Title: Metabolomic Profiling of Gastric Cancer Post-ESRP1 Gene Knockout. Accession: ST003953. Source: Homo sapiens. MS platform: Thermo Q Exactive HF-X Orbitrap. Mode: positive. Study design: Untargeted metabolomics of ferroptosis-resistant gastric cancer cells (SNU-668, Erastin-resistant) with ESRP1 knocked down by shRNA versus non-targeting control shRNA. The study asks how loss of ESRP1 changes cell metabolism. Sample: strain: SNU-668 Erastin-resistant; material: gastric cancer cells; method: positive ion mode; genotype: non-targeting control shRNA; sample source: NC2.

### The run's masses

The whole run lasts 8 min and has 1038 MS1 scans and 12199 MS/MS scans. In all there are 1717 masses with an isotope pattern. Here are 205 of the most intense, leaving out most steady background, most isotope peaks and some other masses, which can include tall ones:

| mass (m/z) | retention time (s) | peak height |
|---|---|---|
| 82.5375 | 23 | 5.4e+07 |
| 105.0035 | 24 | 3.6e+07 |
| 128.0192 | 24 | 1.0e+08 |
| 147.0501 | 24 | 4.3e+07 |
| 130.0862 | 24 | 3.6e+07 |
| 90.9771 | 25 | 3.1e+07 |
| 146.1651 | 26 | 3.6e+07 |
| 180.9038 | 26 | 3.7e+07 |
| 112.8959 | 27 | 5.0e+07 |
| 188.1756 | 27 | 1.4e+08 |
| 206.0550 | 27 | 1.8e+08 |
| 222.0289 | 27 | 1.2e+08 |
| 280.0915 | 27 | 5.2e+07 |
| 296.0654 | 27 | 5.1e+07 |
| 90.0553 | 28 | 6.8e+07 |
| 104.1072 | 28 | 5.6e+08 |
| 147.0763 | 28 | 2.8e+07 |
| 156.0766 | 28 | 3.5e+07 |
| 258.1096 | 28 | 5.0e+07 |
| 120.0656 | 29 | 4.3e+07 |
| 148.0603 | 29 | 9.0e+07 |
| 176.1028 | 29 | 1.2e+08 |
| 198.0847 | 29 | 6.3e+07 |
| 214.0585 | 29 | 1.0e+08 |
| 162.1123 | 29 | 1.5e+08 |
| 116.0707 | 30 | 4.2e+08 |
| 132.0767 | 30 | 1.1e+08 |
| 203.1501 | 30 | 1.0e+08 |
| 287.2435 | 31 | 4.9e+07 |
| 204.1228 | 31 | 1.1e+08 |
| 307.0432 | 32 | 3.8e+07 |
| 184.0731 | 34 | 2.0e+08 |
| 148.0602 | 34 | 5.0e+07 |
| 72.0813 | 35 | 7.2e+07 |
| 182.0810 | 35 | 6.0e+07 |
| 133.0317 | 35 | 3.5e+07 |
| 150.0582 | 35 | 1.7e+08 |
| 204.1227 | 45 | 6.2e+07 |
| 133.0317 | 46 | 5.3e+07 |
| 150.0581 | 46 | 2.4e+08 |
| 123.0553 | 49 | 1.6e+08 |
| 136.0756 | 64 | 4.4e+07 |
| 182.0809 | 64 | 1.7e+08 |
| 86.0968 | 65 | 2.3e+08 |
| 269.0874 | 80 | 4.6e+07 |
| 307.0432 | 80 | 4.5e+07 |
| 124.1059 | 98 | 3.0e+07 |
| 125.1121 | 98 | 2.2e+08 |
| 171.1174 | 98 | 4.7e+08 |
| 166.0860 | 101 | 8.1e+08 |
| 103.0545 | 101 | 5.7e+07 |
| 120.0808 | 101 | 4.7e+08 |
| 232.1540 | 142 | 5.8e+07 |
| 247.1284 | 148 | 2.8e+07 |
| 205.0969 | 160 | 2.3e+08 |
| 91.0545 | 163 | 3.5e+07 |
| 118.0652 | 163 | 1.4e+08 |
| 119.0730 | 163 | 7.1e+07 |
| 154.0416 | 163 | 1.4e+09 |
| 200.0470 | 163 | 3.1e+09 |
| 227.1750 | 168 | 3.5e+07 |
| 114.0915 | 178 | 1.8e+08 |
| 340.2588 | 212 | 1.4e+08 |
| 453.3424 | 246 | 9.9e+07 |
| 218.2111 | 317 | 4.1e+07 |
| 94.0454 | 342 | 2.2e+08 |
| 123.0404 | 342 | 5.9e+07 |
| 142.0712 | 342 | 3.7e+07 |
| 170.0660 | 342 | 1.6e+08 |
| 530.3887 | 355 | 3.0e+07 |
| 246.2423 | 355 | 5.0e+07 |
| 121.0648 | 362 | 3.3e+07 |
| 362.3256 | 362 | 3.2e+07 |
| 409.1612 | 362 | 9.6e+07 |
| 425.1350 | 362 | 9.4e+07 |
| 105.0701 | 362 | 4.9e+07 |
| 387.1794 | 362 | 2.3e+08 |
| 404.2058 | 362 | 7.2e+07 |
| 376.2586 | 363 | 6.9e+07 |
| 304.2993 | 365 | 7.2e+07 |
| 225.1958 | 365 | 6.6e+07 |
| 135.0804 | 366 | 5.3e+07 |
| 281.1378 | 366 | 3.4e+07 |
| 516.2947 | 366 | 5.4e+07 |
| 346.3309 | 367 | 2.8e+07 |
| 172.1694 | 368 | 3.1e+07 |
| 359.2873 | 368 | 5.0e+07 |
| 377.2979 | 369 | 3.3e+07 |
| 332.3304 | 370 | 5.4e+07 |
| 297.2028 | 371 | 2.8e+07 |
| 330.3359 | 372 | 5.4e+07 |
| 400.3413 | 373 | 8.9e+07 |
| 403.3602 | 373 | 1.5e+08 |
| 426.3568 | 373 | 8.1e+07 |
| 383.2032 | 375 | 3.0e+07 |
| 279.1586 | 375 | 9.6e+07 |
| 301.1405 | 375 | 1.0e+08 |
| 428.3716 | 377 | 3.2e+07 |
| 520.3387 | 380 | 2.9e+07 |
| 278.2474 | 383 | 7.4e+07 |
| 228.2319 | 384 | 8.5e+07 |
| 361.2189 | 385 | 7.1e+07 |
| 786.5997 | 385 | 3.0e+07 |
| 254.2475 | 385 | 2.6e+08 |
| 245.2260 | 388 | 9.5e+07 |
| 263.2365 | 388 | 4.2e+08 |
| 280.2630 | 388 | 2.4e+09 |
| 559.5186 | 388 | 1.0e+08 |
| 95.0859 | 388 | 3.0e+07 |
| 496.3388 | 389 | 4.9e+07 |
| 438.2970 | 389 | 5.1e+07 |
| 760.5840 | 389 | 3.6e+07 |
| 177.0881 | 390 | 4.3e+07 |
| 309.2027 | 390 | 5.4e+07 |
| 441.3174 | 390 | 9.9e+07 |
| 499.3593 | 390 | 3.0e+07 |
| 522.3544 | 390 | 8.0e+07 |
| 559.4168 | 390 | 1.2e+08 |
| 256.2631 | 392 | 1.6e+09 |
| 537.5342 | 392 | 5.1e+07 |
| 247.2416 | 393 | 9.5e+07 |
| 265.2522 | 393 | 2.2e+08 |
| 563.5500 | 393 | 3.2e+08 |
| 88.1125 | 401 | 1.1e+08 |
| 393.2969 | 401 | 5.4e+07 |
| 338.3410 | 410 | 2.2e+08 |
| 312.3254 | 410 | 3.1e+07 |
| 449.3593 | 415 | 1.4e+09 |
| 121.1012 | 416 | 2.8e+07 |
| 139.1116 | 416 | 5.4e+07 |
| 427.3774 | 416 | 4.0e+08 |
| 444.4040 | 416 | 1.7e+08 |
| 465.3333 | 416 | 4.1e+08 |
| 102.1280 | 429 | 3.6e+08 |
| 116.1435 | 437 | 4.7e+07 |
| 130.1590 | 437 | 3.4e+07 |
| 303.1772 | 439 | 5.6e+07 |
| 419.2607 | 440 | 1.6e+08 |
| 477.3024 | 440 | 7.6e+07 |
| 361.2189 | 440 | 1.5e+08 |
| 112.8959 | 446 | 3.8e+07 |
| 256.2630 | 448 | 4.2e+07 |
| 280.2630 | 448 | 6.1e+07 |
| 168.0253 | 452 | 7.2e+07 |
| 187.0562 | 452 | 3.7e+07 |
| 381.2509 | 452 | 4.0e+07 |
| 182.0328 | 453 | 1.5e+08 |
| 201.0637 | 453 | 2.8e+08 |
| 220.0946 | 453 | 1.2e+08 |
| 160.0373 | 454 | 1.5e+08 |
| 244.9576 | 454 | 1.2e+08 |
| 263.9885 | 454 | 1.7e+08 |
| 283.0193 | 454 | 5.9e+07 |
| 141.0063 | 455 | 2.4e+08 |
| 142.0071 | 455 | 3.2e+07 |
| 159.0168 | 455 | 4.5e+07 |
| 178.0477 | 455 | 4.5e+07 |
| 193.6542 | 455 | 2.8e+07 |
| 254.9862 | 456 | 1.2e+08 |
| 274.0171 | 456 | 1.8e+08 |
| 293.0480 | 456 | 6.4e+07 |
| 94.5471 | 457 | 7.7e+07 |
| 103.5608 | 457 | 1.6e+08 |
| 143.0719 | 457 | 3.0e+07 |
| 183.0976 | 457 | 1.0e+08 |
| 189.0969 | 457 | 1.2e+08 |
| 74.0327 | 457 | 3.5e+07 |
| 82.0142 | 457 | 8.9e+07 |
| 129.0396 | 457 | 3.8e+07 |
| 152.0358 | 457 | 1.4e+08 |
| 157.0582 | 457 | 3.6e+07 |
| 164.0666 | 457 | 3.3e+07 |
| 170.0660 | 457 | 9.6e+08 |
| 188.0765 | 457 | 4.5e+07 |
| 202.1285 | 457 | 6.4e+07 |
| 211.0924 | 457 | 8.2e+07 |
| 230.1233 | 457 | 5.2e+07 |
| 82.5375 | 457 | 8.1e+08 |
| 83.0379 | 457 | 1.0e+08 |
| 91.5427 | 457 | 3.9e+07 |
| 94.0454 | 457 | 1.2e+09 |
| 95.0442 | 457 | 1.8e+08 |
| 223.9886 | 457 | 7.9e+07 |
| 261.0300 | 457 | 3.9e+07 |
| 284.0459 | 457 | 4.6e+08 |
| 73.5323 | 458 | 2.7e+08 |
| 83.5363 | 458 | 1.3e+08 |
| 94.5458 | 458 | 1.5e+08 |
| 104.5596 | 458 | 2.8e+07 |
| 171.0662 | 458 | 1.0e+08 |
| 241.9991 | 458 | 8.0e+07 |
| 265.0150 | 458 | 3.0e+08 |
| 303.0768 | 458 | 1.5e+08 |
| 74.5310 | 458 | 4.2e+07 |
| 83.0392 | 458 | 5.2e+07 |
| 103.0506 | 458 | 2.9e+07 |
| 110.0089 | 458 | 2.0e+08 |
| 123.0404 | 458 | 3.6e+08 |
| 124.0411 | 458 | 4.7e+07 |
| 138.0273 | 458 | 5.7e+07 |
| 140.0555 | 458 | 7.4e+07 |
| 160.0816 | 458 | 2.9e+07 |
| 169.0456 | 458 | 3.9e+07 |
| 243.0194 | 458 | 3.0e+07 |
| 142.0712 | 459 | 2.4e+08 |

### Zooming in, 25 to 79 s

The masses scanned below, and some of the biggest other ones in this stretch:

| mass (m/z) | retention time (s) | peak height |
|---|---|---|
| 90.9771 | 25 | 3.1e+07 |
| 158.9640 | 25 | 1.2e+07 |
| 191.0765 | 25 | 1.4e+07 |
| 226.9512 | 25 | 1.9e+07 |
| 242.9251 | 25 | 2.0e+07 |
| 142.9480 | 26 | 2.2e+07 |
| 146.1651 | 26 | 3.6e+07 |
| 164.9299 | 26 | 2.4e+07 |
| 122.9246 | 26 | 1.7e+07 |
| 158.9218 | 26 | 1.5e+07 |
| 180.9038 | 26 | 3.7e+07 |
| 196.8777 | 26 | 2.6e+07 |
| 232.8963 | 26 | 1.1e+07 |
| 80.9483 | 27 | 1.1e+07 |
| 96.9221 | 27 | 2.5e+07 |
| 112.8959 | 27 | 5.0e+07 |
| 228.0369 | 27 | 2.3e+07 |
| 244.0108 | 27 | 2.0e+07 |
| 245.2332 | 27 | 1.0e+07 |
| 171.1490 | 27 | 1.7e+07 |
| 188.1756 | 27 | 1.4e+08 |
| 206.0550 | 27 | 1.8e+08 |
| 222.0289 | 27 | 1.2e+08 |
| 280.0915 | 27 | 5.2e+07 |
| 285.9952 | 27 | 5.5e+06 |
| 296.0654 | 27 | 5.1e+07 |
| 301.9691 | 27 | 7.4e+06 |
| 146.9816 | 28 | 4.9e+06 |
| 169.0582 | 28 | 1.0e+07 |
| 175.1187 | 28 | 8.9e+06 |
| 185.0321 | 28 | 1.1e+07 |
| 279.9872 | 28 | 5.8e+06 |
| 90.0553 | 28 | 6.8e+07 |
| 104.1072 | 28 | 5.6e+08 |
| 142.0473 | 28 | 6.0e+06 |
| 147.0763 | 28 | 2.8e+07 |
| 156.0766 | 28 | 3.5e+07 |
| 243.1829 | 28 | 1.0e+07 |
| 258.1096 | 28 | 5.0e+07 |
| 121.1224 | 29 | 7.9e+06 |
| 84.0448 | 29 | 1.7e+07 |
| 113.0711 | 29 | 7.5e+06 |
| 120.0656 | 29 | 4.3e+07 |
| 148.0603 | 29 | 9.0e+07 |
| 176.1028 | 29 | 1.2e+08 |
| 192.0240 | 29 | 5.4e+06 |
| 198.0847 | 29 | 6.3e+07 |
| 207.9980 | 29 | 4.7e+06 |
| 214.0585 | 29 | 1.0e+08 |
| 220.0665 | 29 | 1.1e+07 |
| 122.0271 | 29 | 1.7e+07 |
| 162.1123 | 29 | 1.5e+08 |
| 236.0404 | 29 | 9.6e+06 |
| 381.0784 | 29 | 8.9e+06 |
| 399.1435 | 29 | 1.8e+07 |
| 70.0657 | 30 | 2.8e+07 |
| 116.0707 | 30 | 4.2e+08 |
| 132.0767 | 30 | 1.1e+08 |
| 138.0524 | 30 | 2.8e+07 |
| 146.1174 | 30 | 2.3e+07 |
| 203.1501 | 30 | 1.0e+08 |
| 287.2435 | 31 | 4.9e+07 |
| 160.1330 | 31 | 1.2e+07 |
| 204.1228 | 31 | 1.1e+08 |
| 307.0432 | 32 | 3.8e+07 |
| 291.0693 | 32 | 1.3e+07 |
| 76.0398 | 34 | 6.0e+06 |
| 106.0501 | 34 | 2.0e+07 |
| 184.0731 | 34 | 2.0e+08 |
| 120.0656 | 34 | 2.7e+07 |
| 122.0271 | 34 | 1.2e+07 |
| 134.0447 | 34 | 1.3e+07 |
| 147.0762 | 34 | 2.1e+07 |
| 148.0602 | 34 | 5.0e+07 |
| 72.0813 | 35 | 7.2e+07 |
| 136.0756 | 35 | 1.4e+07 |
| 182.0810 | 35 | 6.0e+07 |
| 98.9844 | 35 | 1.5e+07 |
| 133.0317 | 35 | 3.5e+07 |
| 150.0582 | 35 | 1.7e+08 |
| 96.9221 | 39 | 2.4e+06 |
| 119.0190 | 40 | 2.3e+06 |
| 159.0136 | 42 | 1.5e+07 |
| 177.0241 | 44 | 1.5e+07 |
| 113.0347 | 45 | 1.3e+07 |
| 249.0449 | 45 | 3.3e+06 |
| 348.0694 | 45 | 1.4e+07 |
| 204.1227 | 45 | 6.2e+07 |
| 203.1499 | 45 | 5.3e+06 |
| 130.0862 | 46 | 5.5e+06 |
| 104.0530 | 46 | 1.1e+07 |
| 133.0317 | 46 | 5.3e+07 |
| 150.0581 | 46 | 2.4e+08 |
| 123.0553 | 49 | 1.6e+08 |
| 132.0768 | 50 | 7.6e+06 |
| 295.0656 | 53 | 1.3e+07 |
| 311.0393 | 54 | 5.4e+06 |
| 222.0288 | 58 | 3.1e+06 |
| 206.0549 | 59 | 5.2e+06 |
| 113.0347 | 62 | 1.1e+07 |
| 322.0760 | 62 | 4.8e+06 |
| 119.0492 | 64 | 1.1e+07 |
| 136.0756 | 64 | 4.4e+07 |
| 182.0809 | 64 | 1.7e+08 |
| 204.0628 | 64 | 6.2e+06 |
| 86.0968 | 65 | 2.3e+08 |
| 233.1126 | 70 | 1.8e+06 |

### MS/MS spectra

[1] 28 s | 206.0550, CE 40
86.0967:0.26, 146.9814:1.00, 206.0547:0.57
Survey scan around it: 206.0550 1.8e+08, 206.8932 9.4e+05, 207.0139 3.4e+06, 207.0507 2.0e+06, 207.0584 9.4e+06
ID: Likely Phosphocholine, C[N+](C)(C)CCOP(=O)([O-])O (C5H14NO4P, [M+Na]+). (p = 0.89). Class: Organic phosphoric acids and derivatives.
Candidates for C5H14NO4P [M+Na]+, with the chance of each:
  Phosphocholine, C[N+](C)(C)CCOP(=O)([O-])O, p=89%
  something else, p=11%
Fragment ions:
  86.0967 C5H12N+
  146.9814 C2H5NaO4P+ (C3H9N lost)
  206.0547 precursor

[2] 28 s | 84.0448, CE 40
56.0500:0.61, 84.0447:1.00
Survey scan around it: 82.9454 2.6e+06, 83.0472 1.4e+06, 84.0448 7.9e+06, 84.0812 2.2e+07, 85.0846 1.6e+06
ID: Ion formula probably C4H6NO+. (p = 0.83) The spectrum may be mixed.
Fragment ions:
  56.0500 C3H6N+ (CO lost)
  84.0447 precursor

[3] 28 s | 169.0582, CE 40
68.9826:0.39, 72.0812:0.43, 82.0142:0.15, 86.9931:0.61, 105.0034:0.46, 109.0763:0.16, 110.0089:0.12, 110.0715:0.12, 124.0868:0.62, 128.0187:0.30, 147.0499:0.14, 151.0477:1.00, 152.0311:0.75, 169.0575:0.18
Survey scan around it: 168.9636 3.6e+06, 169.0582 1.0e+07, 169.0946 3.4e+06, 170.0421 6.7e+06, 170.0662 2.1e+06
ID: Likely Glutamine, NC(=O)CCC(N)C(=O)O (C5H10N2O3, [M+Na]+). (p = 0.74). Class: Carboxylic acids and derivatives.
Candidates for C5H10N2O3 [M+Na]+, with the chance of each:
  Glutamine, NC(=O)CCC(N)C(=O)O, p=74%
  something else, p=26%
Fragment ions:
  72.0812 C4H10N+ (CNNaO3 lost)
  151.0477 C5H8N2NaO2+ (H2O lost)
  152.0311 C5H7NNaO3+ (NH3 lost)
  169.0575 precursor

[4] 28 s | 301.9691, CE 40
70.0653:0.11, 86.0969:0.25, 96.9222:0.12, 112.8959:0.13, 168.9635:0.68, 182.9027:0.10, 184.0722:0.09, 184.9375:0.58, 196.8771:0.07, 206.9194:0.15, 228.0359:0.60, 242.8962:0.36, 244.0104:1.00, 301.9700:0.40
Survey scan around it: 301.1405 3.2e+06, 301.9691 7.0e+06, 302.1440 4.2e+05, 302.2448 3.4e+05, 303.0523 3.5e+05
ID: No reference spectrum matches. No confident formula. Mass differences fit C3H9N to 242.8962. By mass alone: 86.0969 C5H12N+, 70.0653 C4H8N+.

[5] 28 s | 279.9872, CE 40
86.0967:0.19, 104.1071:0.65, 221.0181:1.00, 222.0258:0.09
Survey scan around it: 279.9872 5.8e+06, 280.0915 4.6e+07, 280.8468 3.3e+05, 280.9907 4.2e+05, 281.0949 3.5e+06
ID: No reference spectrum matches. No confident formula. The spectrum may be mixed.

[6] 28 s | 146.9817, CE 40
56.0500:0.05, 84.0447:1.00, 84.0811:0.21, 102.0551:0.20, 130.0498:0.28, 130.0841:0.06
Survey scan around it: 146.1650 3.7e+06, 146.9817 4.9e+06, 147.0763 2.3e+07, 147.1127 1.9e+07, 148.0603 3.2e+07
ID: Comes out with scan 1, whose fragments include this mass, so it may be a piece formed before the scan. Without that clue: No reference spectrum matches. No confident formula. The spectrum may be mixed.

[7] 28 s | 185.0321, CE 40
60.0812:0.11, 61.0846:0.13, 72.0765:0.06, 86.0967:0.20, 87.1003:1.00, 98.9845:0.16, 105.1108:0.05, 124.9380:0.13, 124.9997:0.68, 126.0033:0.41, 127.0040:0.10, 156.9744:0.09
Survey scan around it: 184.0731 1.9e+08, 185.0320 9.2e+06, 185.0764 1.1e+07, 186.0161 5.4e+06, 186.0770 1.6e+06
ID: Elutes with scan 3, and together they fit one molecule, C5H10N2O3, as [M+Na]+ there and [M+K]+ here. The ion is then C5H10KN2O3+.

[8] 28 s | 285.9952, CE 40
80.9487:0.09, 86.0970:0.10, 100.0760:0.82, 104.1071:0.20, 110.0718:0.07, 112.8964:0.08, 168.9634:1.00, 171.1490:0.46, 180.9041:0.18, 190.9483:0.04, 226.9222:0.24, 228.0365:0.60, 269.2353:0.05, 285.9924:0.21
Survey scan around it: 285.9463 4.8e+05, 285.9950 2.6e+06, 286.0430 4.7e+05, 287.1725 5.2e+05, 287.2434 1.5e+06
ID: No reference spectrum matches. No confident formula. Mass differences fit C3H9N to 226.9222.

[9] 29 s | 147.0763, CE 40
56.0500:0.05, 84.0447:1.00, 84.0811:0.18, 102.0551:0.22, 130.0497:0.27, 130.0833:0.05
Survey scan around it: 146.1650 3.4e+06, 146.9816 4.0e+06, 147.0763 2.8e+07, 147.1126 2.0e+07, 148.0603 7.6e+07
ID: Comes out with scan 3, and the two masses fit one molecule, C5H10N2O3, as [M+Na]+ there and [M+H]+ here. Glutamine, C5H10N2O3, [M+H]+, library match (level 2). SMILES N=C(O)CCC(N)C(=O)O. (Organic acids and derivatives > Carboxylic acids and derivatives).
Fragment ions:
  56.0500 C3H6N+ (C2H5NO3 lost)
  84.0447 C4H6NO+ (CH5NO2 lost)
  102.0551 C4H8NO2+ (CH3NO lost)
  130.0497 C5H8NO3+ (NH3 lost)

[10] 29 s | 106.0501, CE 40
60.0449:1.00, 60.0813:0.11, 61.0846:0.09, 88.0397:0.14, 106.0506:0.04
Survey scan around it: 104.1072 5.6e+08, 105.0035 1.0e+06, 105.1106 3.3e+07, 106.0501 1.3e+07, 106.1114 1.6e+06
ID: Likely SERINE, NC(CO)C(=O)O (C3H7NO3, [M+H]+). (p = 0.82). Class: Carboxylic acids and derivatives.
Candidates for C3H7NO3 [M+H]+, with the chance of each:
  SERINE, NC(CO)C(=O)O, p=82%
  something else, p=18%
Fragment ions:
  60.0449 C2H6NO+ (CH2O2 lost)
  88.0397 C3H6NO2+ (H2O lost)
  106.0506 precursor

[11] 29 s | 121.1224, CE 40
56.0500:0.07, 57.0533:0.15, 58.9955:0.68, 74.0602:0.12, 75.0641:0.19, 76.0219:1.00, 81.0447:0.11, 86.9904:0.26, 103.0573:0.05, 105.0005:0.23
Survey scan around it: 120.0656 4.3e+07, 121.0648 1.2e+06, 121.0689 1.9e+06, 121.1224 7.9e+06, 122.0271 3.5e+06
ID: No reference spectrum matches. No confident formula.

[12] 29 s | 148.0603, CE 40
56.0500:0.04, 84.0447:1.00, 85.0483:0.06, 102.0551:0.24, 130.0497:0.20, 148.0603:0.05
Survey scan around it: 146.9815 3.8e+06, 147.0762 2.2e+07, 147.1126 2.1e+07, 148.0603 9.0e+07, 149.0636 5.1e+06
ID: glutamic acid, C5H9NO4, [M+H]+, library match (level 2). SMILES NC(CCC(=O)O)C(=O)O. Class: Carboxylic acids and derivatives.
Fragment ions:
  56.0500 C3H6N+ (C2H4O4 lost)
  84.0447 C4H6NO+ (CH2O2 + H2O lost)
  102.0551 C4H8NO2+ (CH2O2 lost)
  130.0497 C5H8NO3+ (H2O lost)
  148.0603 precursor

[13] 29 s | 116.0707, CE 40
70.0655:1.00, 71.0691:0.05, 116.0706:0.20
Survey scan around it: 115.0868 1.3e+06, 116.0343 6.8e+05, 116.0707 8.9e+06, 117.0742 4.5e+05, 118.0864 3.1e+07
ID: [M+H]+ of C5H9NO2; probably Proline, O=C(O)C1CCCN1 or a near isomer. (p = 0.85). Class: Carboxylic acids and derivatives.
Candidates for C5H9NO2 [M+H]+, with the chance of each:
  Proline, O=C(O)C1CCCN1, p=46%
  something else, p=54%
Fragment ions:
  70.0655 C4H8N+ (CH2O2 lost)
  116.0706 precursor

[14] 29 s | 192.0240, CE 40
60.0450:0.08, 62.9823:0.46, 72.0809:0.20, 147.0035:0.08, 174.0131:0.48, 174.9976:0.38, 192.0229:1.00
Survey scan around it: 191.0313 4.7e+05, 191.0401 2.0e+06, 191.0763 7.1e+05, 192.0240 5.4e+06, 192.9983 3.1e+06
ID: Appears at about the same time as scan 12, and together they fit one molecule, C5H9NO4, as [M+H]+ there and [M+2Na-H]+ here. From this scan alone: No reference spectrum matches. No confident formula. Mass differences fit NH3 to 174.9976, H2O to 174.0131, CH3NO to 147.0035, C5H7NO3 to 62.9823.

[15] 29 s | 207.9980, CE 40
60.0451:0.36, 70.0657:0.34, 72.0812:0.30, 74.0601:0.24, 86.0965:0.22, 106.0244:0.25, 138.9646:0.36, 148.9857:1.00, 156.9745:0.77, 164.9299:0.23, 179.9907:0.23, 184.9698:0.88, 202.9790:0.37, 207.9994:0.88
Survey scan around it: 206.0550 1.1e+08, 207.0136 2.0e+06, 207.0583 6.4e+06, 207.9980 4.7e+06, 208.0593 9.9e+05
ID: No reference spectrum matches. No confident formula.

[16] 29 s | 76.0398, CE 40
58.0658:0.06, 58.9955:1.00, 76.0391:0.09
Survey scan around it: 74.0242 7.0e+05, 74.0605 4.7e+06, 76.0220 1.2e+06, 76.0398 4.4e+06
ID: Ion formula probably C2H6NO2+. Some main peaks are unassigned, so the spectrum may be mixed.

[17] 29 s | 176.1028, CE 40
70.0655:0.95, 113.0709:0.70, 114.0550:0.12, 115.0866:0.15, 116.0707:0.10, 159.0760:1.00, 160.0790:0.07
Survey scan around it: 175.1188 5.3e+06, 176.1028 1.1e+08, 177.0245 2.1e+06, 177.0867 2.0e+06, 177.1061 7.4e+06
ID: Level 2: Citrulline | C6H13N3O3 | [M+H]+ | C(N)(=O)NCCCC(N)C(=O)O. Belongs to Organic acids and derivatives / Carboxylic acids and derivatives.
Fragment ions:
  70.0655 C4H8N+
  113.0709 C5H9N2O+ (CH5NO2 lost)
  114.0550 C5H8NO2+ (CH6N2O lost)
  115.0866 C5H11N2O+ (CH3NO2 lost)
  116.0707 C5H10NO2+ (piece *CCCC(N)C(=O)O)
  159.0760 C6H11N2O3+ (NH3 lost)

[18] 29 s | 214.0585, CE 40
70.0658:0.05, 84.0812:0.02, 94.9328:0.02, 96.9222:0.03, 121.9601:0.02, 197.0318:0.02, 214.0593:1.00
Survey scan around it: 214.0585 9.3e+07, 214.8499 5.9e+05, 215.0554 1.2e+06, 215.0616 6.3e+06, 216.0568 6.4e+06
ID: Appears at about the same time as scan 17, and the two masses fit one molecule, C6H13N3O3, as [M+H]+ there and [M+K]+ here. Likely Citrulline, NC(=O)NCCCC(N)C(=O)O (C6H13N3O3, [M+K]+). (p = 0.83). Class: Carboxylic acids and derivatives. Another ion of the same compound would help confirm this.
Fragment ions:
  70.0658 C4H8N+
  84.0812 C5H10N+
  197.0318 C6H10KN2O3+ (NH3 lost)
  214.0593 precursor

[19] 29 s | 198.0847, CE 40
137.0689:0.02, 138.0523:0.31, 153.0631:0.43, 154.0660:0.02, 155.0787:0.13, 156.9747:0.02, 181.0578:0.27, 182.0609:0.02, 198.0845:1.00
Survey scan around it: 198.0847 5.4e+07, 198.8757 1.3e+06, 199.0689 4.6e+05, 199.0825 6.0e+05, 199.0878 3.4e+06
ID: Comes out with scan 17, and together they fit one molecule, C6H13N3O3, as [M+H]+ there and [M+Na]+ here. Level 2: Citrulline | C6H13N3O3 | [M+Na]+ | NC(=O)NCCCC(N)C(=O)O. Compound class: Organic acids and derivatives / Carboxylic acids and derivatives.
Fragment ions:
  137.0689 C5H10N2NaO+ (CH3NO2 lost)
  138.0523 C5H9NNaO2+ (CH4N2O lost)
  153.0631 C5H10N2NaO2+ (CH3NO lost)
  155.0787 C5H12N2NaO2+ (HNCO lost)
  181.0578 C6H10N2NaO3+ (NH3 lost)
  198.0845 precursor

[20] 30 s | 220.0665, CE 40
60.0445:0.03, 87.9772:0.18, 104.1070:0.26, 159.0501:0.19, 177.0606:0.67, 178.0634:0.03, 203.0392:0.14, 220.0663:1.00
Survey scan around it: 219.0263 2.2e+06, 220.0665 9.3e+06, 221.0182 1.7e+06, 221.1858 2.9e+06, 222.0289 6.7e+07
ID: Comes out with scan 17, and together they fit one molecule, C6H13N3O3, as [M+H]+ there and [M+2Na-H]+ here. Without that clue: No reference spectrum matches. No confident formula. Mass differences fit HNCO to 177.0606.

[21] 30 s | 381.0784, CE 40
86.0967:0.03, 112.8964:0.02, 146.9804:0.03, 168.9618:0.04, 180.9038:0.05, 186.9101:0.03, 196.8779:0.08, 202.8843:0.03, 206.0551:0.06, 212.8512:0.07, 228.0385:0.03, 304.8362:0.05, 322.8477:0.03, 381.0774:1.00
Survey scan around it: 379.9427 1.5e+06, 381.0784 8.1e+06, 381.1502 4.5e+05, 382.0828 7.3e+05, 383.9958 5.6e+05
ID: Reads as inorganic or metal-containing ion. (p = 0.80)

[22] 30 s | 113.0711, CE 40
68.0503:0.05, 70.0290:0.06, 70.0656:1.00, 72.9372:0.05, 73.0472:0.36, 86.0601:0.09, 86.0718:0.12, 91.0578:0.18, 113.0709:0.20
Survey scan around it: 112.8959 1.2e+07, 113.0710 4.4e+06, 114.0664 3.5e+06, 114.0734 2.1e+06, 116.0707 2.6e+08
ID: Comes out with scan 17, whose fragments include this mass, so it may be a piece formed before the scan. From this scan alone: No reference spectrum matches. No confident formula. Mass differences fit HNCO to 70.0656. By mass alone: 86.0601 C4H8NO+, 70.0656 C4H8N+, 70.0290 C3H4NO+. Commonly read as 70.0656 (proline immonium), though other structures fit. The spectrum may be mixed.

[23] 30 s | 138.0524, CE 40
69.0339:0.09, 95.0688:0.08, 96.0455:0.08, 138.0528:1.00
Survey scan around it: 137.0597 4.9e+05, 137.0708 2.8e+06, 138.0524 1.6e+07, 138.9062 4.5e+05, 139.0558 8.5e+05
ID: Appears at about the same time as scan 13, and the two masses fit one molecule, C5H9NO2, as [M+H]+ there and [M+Na]+ here. That would make the ion C5H9NNaO2+.

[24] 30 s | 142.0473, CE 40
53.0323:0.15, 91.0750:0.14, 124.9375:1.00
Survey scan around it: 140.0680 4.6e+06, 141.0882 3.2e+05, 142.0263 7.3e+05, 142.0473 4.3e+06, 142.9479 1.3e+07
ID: Ion formula probably C4H9NNaO3+. Some main peaks are unassigned, so the spectrum may be mixed.

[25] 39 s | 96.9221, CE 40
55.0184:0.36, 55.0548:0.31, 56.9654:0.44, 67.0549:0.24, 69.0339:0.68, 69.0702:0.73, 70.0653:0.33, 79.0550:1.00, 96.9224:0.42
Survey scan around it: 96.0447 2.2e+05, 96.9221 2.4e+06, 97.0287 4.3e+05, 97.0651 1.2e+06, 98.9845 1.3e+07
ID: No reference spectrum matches. No confident formula.

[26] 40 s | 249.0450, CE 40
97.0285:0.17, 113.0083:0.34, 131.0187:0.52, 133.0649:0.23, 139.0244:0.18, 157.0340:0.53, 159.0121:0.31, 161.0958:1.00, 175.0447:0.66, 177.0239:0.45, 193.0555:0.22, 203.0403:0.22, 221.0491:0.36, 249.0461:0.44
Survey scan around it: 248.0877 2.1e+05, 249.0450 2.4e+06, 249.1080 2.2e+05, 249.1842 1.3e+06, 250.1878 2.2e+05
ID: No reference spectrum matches. No confident formula. Mass differences fit CH2O2 to 203.0403, C2H2O3 to 175.0447.

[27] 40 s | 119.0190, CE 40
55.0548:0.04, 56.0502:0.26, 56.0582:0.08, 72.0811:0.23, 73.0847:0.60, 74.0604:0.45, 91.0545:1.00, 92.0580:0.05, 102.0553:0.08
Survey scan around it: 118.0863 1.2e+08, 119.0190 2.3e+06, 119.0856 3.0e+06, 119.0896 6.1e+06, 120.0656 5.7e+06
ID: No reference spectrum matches. No confident formula. The spectrum may be mixed.

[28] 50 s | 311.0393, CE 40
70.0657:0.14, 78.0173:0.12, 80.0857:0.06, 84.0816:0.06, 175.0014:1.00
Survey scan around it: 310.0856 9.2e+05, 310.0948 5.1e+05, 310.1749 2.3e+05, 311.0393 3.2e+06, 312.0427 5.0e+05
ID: Ion formula probably C10H8KN8O2+. Another ion of the same compound would help confirm this. (p = 0.73).
Fragment ions:
  175.0014 C5H4KN4O+

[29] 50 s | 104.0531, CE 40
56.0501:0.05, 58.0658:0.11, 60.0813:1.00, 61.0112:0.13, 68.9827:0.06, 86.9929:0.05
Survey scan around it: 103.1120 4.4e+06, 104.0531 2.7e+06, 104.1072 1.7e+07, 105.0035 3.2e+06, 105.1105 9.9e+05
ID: Ion formula probably C4H10NS+. Possibly formed in the source. (p = 0.87) The spectrum may be mixed.
Fragment ions:
  56.0501 C3H6N+ (CH4S lost)
  58.0658 C3H8N+ (CH2S lost)
  60.0813 C3H10N+ (CS lost)
  61.0112 C2H5S+ (C2H5N lost)

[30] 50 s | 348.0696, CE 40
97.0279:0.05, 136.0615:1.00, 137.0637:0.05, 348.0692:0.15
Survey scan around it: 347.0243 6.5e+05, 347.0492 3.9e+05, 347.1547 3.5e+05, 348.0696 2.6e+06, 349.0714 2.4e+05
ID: Likely adenosine 5'-monophosphate, Nc1ncnc2c1ncn2C1OC(COP(=O)(O)O)C(O)C1O (C10H14N5O7P, [M+H]+). (p = 0.79). Class: Purine nucleotides.
Candidates for C10H14N5O7P [M+H]+, with the chance of each:
  adenosine 5'-monophosphate, Nc1ncnc2c1ncn2C1OC(COP(=O)(O)O)C(O)C1O, p=79%
  2'-Adenylic acid, Nc1ncnc2c1ncn2C1OC(CO)C(O)C1OP(=O)(O)O, p=5%
  3'-AMP, Nc1ncnc2c1ncn2C1OC(CO)C(OP(=O)(O)O)C1O, p=4%
  7-(5-O-phosphono-ribofuranosyl)-7H-purin-2-amine, N=c1nc2ncn(C3OC(COP(=O)(O)O)C(O)C3O)c2c[nH]1, p=3%
  something else, p=9%
Fragment ions:
  97.0279 C5H5O2+
  348.0692 precursor

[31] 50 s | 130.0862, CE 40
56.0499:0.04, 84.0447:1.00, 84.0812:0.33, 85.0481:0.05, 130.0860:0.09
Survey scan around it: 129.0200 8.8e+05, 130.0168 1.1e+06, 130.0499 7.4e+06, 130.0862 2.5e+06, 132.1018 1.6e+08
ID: [M+H]+ of C6H11NO2; best candidate, uncertain: Pipecolic acid, O=C(O)C1CCCCN1. (p = 0.69) Class: Carboxylic acids and derivatives. The spectrum may be mixed.
Candidates for C6H11NO2 [M+H]+, with the chance of each:
  Pipecolic acid, O=C(O)C1CCCCN1, p=69%
  something else, p=31%
Fragment ions:
  56.0499 C3H6N+ (C3H6O2 lost)
  84.0447 C4H6NO+ (C2H6O lost)
  84.0812 C5H10N+ (CH2O2 lost)
  130.0860 precursor

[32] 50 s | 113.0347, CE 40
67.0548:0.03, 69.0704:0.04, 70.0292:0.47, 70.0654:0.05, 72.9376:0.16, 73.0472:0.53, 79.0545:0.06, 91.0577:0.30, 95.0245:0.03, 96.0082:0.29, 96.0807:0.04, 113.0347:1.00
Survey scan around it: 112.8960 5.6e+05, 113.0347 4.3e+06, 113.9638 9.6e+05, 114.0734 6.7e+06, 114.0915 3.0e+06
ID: Composition C4H5N2O2+; not identified further.

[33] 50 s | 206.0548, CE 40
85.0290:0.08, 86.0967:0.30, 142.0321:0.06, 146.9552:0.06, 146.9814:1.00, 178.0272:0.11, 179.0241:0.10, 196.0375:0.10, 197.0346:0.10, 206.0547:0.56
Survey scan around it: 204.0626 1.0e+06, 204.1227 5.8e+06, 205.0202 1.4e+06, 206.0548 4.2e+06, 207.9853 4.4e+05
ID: Likely Phosphocholine, C[N+](C)(C)CCOP(=O)([O-])O (C5H14NO4P, [M+Na]+). (p = 0.83).
Candidates for C5H14NO4P [M+Na]+, with the chance of each:
  Phosphocholine, C[N+](C)(C)CCOP(=O)([O-])O, p=83%
  something else, p=17%
Fragment ions:
  86.0967 C5H12N+
  146.9814 C2H5NaO4P+ (C3H9N lost)
  206.0547 precursor

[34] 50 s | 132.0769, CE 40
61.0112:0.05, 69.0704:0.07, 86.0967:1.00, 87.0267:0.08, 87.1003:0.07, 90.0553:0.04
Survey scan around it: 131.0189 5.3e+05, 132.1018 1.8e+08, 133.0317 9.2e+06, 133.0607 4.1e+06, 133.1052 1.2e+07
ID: Composition C4H10N3O2+; not identified further. Some main peaks are unassigned, so the spectrum may be mixed. The spectrum may be mixed.

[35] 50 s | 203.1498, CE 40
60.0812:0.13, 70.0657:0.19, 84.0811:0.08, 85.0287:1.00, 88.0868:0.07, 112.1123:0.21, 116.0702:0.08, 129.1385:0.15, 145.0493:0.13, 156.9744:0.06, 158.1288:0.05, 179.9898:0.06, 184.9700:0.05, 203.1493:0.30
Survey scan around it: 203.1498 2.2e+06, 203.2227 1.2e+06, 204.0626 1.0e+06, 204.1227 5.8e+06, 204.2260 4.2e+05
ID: Ion C8H19N4O2+, likely [M+H]+ of C8H18N4O2; structure open. (p = 0.77) Class: Carboxylic acids and derivatives. The spectrum may be mixed.
Candidates for C8H18N4O2 [M+H]+, with the chance of each:
  Symmetric dimethylarginine, CN=C(NC)NCCCC(N)C(=O)O, p=20%
  something else, p=80%
Fragment ions:
  60.0812 C3H10N+
  70.0657 C4H8N+
  84.0811 C5H10N+
  85.0287 C4H5O2+
  88.0868 C3H10N3+
  112.1123 C7H14N+ (CH5N3O2 lost)
  116.0702 C5H10NO2+ (C3H9N3 lost)
  129.1385 C7H17N2+ (CH2N2O2 lost)
  158.1288 C7H16N3O+ (CH3NO lost)
  203.1493 precursor

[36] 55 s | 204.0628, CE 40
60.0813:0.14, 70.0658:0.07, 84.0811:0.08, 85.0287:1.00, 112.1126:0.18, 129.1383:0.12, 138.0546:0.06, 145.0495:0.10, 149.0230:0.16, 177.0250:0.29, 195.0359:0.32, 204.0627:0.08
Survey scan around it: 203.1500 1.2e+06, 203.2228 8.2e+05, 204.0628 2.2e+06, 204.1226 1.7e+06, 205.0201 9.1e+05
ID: Likely Tyrosine, NC(Cc1ccc(O)cc1)C(=O)O (C9H11NO3, [M+Na]+). (p = 0.84). Class: Carboxylic acids and derivatives. Another ion of the same compound would help confirm this.
Fragment ions:
  70.0658 C4H8N+
  84.0811 C5H10N+
  85.0287 C4H5O2+
  138.0546 C7H8NO2+ (C2H3NaO lost)
  149.0230 C8H5O3+
  204.0627 precursor

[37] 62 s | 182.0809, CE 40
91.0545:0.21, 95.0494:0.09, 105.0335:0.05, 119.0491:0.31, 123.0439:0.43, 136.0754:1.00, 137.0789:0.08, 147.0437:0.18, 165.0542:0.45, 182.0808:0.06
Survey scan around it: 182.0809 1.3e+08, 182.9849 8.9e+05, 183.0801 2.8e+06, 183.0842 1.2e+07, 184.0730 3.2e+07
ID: Elutes with scan 36, and the two masses fit one molecule, C9H11NO3, as [M+Na]+ there and [M+H]+ here. So this ion is probably C9H12NO3+.
Fragment ions:
  91.0545 C7H7+ (C2H5NO3 lost)
  95.0494 C6H7O+ (C3H5NO2 lost)
  105.0335 C7H5O+ (C2H7NO2 lost)
  119.0491 C8H7O+ (CH5NO2 lost)
  123.0439 C7H7O2+ (C2H5NO lost)
  136.0754 C8H10NO+ (CH2O2 lost)
  147.0437 C9H7O2+ (H2O + NH3 lost)
  165.0542 C9H9O3+ (NH3 lost)
  182.0808 precursor

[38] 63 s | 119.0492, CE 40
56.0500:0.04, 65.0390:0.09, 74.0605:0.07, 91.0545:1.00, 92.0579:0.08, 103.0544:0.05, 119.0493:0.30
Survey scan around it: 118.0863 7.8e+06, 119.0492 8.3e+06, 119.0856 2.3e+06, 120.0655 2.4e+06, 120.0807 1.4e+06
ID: Composition C8H7O+; not identified further. (p = 0.99).
Fragment ions:
  65.0390 C5H5+ (C3H2O lost)
  91.0545 C7H7+ (CO lost)
  119.0493 precursor

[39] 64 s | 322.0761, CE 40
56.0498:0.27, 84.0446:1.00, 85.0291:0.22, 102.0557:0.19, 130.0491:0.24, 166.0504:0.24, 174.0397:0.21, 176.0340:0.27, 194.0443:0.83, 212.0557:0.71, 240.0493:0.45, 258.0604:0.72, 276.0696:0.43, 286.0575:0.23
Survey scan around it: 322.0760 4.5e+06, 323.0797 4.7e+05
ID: Ion C11H16NO10+, likely [M+H]+ of C11H15NO10; structure open. (p = 0.99). Class: Carboxylic acids and derivatives.
Candidates for C11H15NO10 [M+H]+, with the chance of each:
  O=C(O)CCC(NC(=O)CC(O)(CC(=O)O)C(=O)O)C(=O)O, p=37%
  O=C(O)CCC(NC(=O)C(O)(CC(=O)O)CC(=O)O)C(=O)O, p=11%
  NC(CCC(=O)O)C(=O)OC(CC(=O)O)(CC(=O)O)C(=O)O, p=6%
  something else, p=46%
Fragment ions:
  56.0498 C3H6N+
  84.0446 C4H6NO+
  85.0291 C4H5O2+
  102.0557 C4H8NO2+
  130.0491 C5H8NO3+
  166.0504 C8H8NO3+
  174.0397 C6H8NO5+
  176.0340 C9H6NO3+
  194.0443 C9H8NO4+
  212.0557 C9H10NO5+
  258.0604 C10H12NO7+ (CH2O2 + H2O lost)

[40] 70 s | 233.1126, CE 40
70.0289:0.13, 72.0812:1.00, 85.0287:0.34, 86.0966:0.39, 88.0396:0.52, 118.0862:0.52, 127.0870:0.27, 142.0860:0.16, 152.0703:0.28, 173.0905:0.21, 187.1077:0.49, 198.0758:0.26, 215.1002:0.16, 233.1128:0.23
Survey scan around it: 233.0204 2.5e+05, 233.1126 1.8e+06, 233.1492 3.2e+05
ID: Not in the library, but it fragments like aspartylleucine (CC(C)CC(NC(=O)C(N)CC(=O)O)C(=O)O) offset by -14.0157 = -CH2. (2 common, 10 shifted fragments) That gives C9H16N2O5 ([M+H]+). Treat the relationship as a lead only.
Fragment ions:
  70.0289 C3H4NO+
  72.0812 C4H10N+
  86.0966 C5H12N+
  88.0396 C3H6NO2+
  118.0862 C5H12NO2+
  127.0870 C6H11N2O+
  142.0860 C7H12NO2+ (C2H5NO3 lost)
  152.0703 C8H10NO2+
  187.1077 C8H15N2O3+ (CH2O2 lost)
  198.0758 C9H12NO4+ (H2O + NH3 lost)
  233.1128 precursor

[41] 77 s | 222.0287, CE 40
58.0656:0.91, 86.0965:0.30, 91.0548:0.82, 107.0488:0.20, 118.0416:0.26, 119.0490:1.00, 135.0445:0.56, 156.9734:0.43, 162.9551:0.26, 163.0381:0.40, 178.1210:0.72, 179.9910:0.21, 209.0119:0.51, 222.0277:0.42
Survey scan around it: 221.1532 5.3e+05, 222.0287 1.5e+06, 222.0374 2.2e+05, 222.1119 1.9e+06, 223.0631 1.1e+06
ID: This mass peaks at the same time as that of scan 33, and together they fit one molecule, C5H14NO4P, as [M+Na]+ there and [M+K]+ here. So this ion is probably C5H14KNO4P+.
Fragment ions:
  58.0656 C3H8N+
  86.0965 C5H12N+
  162.9551 C2H5KO4P+ (C3H9N lost)
  222.0277 precursor

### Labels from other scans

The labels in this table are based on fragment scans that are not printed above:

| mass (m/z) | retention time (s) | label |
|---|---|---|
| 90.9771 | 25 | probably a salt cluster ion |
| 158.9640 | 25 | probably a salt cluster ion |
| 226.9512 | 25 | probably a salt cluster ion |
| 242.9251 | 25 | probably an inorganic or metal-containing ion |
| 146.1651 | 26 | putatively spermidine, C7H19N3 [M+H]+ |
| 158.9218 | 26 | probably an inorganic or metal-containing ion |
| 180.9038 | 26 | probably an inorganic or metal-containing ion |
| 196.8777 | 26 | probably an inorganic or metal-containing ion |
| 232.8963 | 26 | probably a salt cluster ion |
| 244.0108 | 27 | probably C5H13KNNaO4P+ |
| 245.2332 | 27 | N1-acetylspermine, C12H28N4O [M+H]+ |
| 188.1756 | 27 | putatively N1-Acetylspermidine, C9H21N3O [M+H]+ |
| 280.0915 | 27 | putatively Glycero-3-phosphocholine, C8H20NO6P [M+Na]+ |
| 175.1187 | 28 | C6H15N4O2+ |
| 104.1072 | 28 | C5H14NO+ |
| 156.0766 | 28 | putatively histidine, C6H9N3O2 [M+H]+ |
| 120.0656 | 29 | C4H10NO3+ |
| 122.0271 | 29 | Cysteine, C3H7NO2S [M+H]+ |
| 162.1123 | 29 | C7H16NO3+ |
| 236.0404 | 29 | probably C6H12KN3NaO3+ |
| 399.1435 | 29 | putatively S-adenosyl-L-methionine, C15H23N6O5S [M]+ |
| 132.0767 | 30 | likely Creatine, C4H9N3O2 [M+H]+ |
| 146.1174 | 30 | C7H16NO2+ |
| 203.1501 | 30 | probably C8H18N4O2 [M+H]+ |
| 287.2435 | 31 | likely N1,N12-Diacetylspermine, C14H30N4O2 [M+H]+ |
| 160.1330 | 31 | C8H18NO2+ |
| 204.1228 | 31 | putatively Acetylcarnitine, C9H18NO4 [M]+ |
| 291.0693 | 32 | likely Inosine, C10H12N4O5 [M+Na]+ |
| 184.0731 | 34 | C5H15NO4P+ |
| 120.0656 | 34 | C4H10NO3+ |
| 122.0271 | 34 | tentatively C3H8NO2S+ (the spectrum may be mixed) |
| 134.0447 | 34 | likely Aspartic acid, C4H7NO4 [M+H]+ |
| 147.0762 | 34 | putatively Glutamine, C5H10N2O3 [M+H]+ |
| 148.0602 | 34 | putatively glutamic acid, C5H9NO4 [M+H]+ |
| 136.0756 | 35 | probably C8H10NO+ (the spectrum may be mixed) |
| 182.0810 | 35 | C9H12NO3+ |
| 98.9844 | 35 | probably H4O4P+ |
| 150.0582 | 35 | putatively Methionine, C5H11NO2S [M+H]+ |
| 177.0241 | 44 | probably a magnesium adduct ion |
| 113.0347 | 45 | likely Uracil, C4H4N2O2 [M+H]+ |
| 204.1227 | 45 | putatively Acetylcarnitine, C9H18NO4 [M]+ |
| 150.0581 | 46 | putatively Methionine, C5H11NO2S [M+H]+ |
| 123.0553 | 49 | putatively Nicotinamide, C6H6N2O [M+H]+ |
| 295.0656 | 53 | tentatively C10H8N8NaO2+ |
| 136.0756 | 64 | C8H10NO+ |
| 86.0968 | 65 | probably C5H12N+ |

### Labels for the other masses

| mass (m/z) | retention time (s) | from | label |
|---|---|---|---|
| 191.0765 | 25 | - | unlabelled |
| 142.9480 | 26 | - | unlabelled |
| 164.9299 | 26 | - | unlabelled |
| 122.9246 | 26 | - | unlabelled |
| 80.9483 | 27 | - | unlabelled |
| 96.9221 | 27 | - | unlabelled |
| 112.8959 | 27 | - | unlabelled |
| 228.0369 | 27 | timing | probably [M+2Na-H]+ of the molecule that gives 206.0550 (likely Phosphocholine) |
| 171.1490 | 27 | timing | probably [M+H-NH3]+ of the molecule that gives 188.1756 (putatively N1-Acetylspermidine) |
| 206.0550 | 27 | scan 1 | likely Phosphocholine, C5H14NO4P [M+Na]+ |
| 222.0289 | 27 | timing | probably [M+K]+ of the molecule that gives 206.0550 (likely Phosphocholine) |
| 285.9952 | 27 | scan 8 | unlabelled |
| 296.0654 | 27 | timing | probably [M+K]+ of the molecule that gives 280.0915 (putatively Glycero-3-phosphocholine) |
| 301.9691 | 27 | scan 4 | unlabelled |
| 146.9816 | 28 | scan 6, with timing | probably an in-source fragment of the molecule that gives 206.0550 (likely Phosphocholine) |
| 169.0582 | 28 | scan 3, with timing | probably [M+Na]+ of the molecule that gives 147.0763 (putatively Glutamine) |
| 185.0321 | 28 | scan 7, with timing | probably [M+K]+ of the molecule that gives 147.0763 (putatively Glutamine) |
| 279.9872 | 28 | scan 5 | unlabelled |
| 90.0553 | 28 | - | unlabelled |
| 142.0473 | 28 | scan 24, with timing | probably [M+Na]+ of the molecule that gives 120.0656 (C4H9NO3) |
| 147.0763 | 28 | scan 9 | putatively Glutamine, C5H10N2O3 [M+H]+ |
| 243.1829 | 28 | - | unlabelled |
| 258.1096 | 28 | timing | probably [M+H]+ of the molecule that gives 280.0915 (putatively Glycero-3-phosphocholine) |
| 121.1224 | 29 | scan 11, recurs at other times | unlabelled (perhaps background, or a peak's tail) |
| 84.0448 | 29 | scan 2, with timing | C4H6NO+, probably an in-source fragment of the molecule that gives 148.0603 (putatively glutamic acid) |
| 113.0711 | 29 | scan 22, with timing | probably an in-source fragment of the molecule that gives 176.1028 (putatively Citrulline) |
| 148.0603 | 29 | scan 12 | putatively glutamic acid, C5H9NO4 [M+H]+ |
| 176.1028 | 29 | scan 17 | putatively Citrulline, C6H13N3O3 [M+H]+ |
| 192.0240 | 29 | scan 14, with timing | probably [M+2Na-H]+ of the molecule that gives 148.0603 (putatively glutamic acid) |
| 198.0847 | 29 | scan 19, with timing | probably [M+Na]+ of the molecule that gives 176.1028 (putatively Citrulline) |
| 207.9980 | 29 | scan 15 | unlabelled |
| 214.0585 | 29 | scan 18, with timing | probably [M+K]+ of the molecule that gives 176.1028 (putatively Citrulline) |
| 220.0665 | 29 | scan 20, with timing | probably [M+2Na-H]+ of the molecule that gives 176.1028 (putatively Citrulline) |
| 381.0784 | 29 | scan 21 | probably an inorganic or metal-containing ion |
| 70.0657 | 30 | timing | probably an in-source fragment of the molecule that gives 116.0707 (likely Proline or an isomer) |
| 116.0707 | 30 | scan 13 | likely Proline or an isomer, C5H9NO2 [M+H]+ |
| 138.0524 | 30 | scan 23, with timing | probably [M+Na]+ of the molecule that gives 116.0707 (likely Proline or an isomer) |
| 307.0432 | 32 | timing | probably [M+K]+ of the molecule that gives 291.0693 (likely Inosine) |
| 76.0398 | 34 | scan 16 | tentatively C2H6NO2+ (the spectrum may be mixed) |
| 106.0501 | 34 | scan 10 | likely SERINE, C3H7NO3 [M+H]+ |
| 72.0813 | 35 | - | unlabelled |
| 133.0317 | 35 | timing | probably [M+H-NH3]+ of the molecule that gives 150.0582 (putatively Methionine) |
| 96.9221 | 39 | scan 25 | unlabelled |
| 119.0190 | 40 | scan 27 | unlabelled |
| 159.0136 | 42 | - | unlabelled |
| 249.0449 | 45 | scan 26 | unlabelled |
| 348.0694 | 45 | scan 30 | likely adenosine 5'-monophosphate, C10H14N5O7P [M+H]+ |
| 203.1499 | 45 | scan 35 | probably C8H18N4O2 [M+H]+ (the spectrum may be mixed) |
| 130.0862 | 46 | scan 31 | tentatively Pipecolic acid, C6H11NO2 [M+H]+ (the spectrum may be mixed) |
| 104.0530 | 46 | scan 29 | tentatively C4H10NS+ (the spectrum may be mixed) |
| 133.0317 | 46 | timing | probably [M+H-NH3]+ of the molecule that gives 150.0581 (putatively Methionine) |
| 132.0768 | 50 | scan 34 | probably C4H10N3O2+ (the spectrum may be mixed) |
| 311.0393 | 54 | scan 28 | tentatively C10H8KN8O2+ |
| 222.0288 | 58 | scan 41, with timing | probably [M+K]+ of the molecule that gives 206.0549 (likely Phosphocholine) |
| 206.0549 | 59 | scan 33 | likely Phosphocholine, C5H14NO4P [M+Na]+ |
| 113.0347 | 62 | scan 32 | probably C4H5N2O2+ |
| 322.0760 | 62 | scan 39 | probably C11H15NO10 [M+H]+ |
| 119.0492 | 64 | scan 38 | C8H7O+ |
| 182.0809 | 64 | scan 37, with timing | probably [M+H]+ of the molecule that gives 204.0628 (likely Tyrosine) |
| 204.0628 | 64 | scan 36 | likely Tyrosine, C9H11NO3 [M+Na]+ |
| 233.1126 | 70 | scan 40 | probably C9H16N2O5 [M+H]+ |

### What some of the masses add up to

- At 27 s, 4 masses probably come from one molecule, likely Phosphocholine (C5H14NO4P): 206.0550 [M+Na]+, 222.0289 [M+K]+, 228.0369 [M+2Na-H]+ and 146.9816 fragment.
- At 27 s, 2 masses probably come from one molecule, putatively N1-Acetylspermidine (C9H21N3O): 188.1756 [M+H]+ and 171.1490 [M+H-NH3]+.
- At 27 s, 3 masses probably come from one molecule, putatively Glycero-3-phosphocholine (C8H20NO6P): 280.0915 [M+Na]+, 258.1096 [M+H]+ and 296.0654 [M+K]+.
- At 28 s, 3 masses probably come from one molecule, putatively Glutamine (C5H10N2O3): 147.0763 [M+H]+, 169.0582 [M+Na]+ and 185.0321 [M+K]+.
- At 29 s, 5 masses probably come from one molecule, putatively Citrulline (C6H13N3O3): 176.1028 [M+H]+, 198.0847 [M+Na]+, 214.0585 [M+K]+, 220.0665 [M+2Na-H]+ and 113.0711 fragment.
- At 29 s, 3 masses probably come from one molecule, putatively glutamic acid (C5H9NO4): 148.0603 [M+H]+, 192.0240 [M+2Na-H]+ and 84.0448 fragment.
- At 29 s, 2 masses probably come from one molecule, C4H9NO3: 120.0656 [M+H]+ and 142.0473 [M+Na]+.
- At 30 s, 3 masses probably come from one molecule, likely Proline or an isomer (C5H9NO2): 116.0707 [M+H]+, 138.0524 [M+Na]+ and 70.0657 fragment.
- At 32 s, 2 masses probably come from one molecule, likely Inosine (C10H12N4O5): 291.0693 [M+Na]+ and 307.0432 [M+K]+.
- At 35 s, 2 masses probably come from one molecule, putatively Methionine (C5H11NO2S): 150.0582 [M+H]+ and 133.0317 [M+H-NH3]+.
- At 46 s, 2 masses probably come from one molecule, putatively Methionine (C5H11NO2S): 150.0581 [M+H]+ and 133.0317 [M+H-NH3]+.
- At 59 s, 2 masses probably come from one molecule, likely Phosphocholine (C5H14NO4P): 206.0549 [M+Na]+ and 222.0288 [M+K]+.
- At 64 s, 2 masses probably come from one molecule, likely Tyrosine (C9H11NO3): 204.0628 [M+Na]+ and 182.0809 [M+H]+.